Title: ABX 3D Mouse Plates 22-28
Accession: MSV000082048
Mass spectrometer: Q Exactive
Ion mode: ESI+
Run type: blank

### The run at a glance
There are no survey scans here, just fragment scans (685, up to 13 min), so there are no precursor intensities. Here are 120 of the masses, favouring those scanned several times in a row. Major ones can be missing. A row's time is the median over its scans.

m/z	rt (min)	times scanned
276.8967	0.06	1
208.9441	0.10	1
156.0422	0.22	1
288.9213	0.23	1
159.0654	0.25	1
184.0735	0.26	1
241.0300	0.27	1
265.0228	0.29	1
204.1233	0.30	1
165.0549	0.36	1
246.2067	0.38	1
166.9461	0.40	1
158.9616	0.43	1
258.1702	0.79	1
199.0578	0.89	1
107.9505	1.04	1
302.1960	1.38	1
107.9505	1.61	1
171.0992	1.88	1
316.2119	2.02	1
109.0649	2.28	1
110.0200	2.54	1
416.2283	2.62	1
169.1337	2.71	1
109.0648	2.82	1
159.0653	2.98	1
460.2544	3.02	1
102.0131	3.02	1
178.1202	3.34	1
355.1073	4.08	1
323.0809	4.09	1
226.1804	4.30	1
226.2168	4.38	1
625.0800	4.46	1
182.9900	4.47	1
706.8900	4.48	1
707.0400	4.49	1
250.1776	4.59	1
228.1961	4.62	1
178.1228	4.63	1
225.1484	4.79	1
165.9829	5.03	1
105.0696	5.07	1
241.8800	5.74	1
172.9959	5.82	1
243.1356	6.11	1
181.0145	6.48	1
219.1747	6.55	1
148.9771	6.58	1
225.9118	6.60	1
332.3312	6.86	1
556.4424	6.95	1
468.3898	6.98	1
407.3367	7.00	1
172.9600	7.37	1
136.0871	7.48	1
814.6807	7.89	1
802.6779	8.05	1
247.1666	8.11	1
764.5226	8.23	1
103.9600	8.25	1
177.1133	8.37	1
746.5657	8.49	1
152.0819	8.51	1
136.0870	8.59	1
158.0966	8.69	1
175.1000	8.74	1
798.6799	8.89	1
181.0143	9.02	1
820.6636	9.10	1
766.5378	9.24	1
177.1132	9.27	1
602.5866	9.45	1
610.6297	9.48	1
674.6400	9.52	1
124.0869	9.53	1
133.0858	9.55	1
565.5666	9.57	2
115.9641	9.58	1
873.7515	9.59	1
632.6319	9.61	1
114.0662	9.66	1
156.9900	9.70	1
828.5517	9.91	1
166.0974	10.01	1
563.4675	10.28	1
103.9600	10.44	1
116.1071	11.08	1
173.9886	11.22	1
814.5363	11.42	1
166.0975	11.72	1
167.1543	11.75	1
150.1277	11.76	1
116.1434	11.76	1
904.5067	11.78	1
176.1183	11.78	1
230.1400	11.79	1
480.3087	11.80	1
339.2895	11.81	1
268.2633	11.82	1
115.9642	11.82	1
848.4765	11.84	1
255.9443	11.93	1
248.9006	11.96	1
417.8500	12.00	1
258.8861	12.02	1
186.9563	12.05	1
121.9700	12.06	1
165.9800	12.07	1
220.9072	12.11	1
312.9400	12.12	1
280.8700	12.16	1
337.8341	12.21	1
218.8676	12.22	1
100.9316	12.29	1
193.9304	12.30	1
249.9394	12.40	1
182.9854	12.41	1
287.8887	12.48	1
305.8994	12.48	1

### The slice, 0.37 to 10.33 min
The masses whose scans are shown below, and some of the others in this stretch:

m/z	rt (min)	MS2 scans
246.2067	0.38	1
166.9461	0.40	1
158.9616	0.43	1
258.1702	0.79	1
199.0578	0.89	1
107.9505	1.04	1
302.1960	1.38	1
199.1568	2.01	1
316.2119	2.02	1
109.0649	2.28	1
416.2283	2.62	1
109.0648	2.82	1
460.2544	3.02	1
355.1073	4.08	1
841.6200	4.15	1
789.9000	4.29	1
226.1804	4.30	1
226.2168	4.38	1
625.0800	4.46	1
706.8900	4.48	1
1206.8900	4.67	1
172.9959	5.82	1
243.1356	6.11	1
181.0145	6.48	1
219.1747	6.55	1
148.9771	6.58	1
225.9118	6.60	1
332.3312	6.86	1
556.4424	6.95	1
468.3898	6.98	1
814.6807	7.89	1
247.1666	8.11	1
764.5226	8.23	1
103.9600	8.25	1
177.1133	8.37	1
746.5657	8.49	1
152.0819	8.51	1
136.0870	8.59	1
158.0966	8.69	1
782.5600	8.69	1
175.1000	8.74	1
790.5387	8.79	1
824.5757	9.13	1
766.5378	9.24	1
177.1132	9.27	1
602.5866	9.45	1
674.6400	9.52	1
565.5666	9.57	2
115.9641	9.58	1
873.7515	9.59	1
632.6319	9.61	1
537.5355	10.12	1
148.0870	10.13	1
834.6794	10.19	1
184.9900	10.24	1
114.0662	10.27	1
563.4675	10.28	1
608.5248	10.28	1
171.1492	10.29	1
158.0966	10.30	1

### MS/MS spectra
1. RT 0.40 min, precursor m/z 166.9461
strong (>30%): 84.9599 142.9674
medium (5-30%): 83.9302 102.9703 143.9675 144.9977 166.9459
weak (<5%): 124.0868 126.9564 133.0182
Reads as inorganic or metal-containing ion.

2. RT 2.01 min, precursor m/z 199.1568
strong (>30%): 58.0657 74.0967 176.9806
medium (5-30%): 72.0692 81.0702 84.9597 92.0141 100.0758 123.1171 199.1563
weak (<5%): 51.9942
Not annotated.

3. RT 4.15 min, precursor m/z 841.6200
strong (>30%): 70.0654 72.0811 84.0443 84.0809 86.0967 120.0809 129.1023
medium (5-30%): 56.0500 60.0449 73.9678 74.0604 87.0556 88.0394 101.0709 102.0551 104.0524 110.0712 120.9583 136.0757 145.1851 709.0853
Unknown.

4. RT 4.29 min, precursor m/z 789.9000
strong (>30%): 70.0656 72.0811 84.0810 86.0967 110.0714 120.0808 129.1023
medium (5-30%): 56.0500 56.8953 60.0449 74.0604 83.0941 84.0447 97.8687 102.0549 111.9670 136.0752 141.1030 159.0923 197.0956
Unknown.

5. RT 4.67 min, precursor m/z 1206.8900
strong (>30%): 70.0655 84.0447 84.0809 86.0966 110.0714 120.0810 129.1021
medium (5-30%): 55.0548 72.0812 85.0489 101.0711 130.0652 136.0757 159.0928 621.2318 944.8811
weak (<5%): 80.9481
No confident match or formula.

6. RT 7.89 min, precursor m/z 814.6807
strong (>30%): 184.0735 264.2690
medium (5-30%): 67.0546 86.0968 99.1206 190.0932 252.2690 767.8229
No annotation.

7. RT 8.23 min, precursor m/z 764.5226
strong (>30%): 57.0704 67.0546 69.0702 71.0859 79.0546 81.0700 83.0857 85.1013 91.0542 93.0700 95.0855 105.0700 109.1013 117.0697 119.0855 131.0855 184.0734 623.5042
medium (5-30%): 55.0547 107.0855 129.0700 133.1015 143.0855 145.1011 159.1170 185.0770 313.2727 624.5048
Assigned product ions: 184.0734 C5H15NO4P+, 95.0855 C7H11+, 57.0704 C4H9+. Ion formula C43H75NO8P+; adduct and structure open. Class: Glycerophospholipids.

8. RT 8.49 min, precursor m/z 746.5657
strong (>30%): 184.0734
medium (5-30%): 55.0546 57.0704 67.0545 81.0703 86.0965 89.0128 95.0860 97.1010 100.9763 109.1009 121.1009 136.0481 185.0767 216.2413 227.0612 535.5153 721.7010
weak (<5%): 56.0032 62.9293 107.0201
Unassigned.

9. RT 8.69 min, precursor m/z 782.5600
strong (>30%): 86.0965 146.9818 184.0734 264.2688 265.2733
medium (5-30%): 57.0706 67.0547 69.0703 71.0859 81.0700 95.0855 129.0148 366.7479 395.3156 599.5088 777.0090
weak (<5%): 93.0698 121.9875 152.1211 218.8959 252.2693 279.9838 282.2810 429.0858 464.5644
Not annotated.

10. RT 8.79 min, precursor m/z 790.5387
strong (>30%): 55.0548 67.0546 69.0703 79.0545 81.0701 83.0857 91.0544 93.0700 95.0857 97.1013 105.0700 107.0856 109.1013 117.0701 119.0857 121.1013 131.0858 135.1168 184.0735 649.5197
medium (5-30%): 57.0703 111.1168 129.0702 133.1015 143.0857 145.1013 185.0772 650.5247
Assigned ions: 184.0735 C5H15NO4P+, 95.0857 C7H11+, 93.0700 C7H9+, 91.0544 C7H7+, 81.0701 C6H9+, 67.0546 C5H7+. Ion formula C45H77NO8P+; adduct and structure open.

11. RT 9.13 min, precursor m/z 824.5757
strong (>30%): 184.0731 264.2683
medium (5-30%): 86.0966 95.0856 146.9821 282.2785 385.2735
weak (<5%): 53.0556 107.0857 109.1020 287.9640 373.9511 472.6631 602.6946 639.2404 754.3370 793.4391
No annotation.

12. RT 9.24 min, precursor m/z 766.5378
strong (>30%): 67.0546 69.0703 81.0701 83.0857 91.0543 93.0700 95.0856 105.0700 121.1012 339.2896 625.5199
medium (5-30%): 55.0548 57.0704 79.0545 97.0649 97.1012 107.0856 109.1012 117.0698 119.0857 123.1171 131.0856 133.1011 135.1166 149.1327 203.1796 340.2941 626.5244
Peaks explained: 339.2896 C21H39O3+, 95.0856 C7H11+, 81.0701 C6H9+, 67.0546 C5H7+. phosphatidylethanolamine; PE 38:5; C43H76NO8P; [M+H]+.

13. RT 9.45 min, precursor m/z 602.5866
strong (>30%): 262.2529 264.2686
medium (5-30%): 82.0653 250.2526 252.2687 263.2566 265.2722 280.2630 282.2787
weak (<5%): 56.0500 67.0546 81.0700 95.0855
Cer 40:2;O2, C40H77NO3, [M+H-H2O]+; ceramide by its class-specific fragments.

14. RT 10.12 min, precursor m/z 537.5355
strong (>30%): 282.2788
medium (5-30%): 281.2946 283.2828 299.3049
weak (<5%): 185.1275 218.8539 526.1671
Assigned product ions: 282.2788 C18H36NO+, 281.2946 C18H37N2+. [M+H]+ of C34H68N2O2; a weak lead is N-[2-(hexadecanoylamino)ethyl]hexadecanamide, CCCCCCCCCCCCCCCC(=O)NCCNC(=O)CCCCCCCCCCCCCCC or something close to it.

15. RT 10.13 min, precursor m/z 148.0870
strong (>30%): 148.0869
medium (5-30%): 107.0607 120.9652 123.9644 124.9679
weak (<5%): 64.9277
Ion formula probably C8H10N3+.

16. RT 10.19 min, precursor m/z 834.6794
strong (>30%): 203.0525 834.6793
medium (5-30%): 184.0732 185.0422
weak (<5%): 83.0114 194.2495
Fragments: 203.0525 C6H12NaO6+, 185.0422 C6H10NaO5+, 83.0114 C2H4NaO2+. A weak lead: HexCer 42:1;O2, C48H93NO8, [M+Na]+.

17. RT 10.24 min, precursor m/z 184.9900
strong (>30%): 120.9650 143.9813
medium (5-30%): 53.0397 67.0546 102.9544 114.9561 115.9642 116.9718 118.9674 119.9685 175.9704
Reads as inorganic or metal-containing ion.

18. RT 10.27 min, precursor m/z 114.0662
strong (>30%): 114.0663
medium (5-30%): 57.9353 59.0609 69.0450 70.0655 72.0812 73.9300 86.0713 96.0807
Precursor loses CO to 86.0713, CH3NO to 69.0450. Assigned product ions: 86.0713 C3H8N3+, 69.0450 C3H5N2+, 59.0609 C2H7N2+. C4H8N3O+; most likely C4H7N3O as [M+H]+. No structure assigned.

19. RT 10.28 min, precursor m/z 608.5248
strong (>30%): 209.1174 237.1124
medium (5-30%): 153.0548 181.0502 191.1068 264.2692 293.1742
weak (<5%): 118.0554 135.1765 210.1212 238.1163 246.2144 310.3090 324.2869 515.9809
Assigned ions: 293.1742 C17H25O4+, 264.2692 C18H34N+, 237.1124 C13H17O4+, 209.1174 C12H17O3+, 191.1068 C12H15O2+, 153.0548 C8H9O3+. Ion formula probably C37H70NO5+.

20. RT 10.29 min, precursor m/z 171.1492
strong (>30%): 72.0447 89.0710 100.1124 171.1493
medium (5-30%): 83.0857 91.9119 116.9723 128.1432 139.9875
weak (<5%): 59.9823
C9H19N2O+; most likely C9H18N2O as [M+H]+. No structure assigned.

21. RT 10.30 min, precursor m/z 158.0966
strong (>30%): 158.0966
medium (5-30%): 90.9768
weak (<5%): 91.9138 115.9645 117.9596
Reads as inorganic or metal-containing ion. This scan alone may not settle the call.

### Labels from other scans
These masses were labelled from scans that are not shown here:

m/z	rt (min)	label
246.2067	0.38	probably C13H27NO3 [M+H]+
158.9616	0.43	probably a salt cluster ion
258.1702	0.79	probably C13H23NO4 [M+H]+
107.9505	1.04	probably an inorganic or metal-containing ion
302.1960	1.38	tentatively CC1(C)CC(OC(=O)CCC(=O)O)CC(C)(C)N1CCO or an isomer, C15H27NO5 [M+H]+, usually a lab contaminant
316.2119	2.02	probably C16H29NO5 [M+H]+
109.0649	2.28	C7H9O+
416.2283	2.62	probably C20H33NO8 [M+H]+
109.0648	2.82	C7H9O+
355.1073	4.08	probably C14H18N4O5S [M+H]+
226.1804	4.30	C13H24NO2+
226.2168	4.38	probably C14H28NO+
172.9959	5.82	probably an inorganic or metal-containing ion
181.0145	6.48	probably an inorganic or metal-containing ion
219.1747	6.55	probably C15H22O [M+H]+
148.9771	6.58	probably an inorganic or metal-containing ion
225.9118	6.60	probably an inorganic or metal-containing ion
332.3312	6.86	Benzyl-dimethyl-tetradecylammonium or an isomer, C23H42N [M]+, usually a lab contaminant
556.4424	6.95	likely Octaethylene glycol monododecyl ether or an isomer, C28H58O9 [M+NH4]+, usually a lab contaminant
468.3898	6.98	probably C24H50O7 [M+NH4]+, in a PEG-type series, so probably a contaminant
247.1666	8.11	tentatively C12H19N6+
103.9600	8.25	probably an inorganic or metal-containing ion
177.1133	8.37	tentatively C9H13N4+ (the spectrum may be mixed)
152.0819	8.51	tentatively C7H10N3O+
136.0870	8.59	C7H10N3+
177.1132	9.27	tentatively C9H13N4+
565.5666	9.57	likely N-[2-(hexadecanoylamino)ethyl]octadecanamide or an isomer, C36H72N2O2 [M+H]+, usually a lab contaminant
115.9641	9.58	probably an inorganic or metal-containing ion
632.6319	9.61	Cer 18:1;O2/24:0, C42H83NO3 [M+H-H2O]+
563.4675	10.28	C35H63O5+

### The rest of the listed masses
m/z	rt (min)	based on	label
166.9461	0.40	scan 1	probably an inorganic or metal-containing ion
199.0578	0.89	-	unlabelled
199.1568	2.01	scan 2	unlabelled
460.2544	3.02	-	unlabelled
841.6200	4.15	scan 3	unlabelled
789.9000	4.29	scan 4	unlabelled
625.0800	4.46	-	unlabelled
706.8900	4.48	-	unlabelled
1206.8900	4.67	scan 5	unlabelled
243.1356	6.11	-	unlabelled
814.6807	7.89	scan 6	unlabelled
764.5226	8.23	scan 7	C43H75NO8P+
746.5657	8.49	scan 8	unlabelled
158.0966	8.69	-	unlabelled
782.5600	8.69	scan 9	unlabelled
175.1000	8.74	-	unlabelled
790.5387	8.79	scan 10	C45H77NO8P+
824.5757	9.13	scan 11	unlabelled
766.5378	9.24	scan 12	PE 38:5, C43H76NO8P [M+H]+
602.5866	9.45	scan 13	Cer 40:2;O2, C40H77NO3 [M+H-H2O]+
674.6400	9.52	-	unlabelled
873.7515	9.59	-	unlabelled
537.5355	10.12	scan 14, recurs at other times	tentatively N-[2-(hexadecanoylamino)ethyl]hexadecanamide or an isomer, C34H68N2O2 [M+H]+, usually a lab contaminant (perhaps background, or a peak's tail)
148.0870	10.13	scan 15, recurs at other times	tentatively C8H10N3+ (perhaps background, or a peak's tail)
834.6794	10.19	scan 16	tentatively HexCer 42:1;O2, C48H93NO8 [M+Na]+
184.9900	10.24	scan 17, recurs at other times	probably an inorganic or metal-containing ion (perhaps background, or a peak's tail)
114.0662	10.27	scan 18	probably C4H7N3O [M+H]+
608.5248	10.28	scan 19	tentatively C37H70NO5+
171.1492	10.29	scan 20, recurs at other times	probably C9H18N2O [M+H]+ (perhaps background, or a peak's tail)
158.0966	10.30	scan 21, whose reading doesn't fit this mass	unlabelled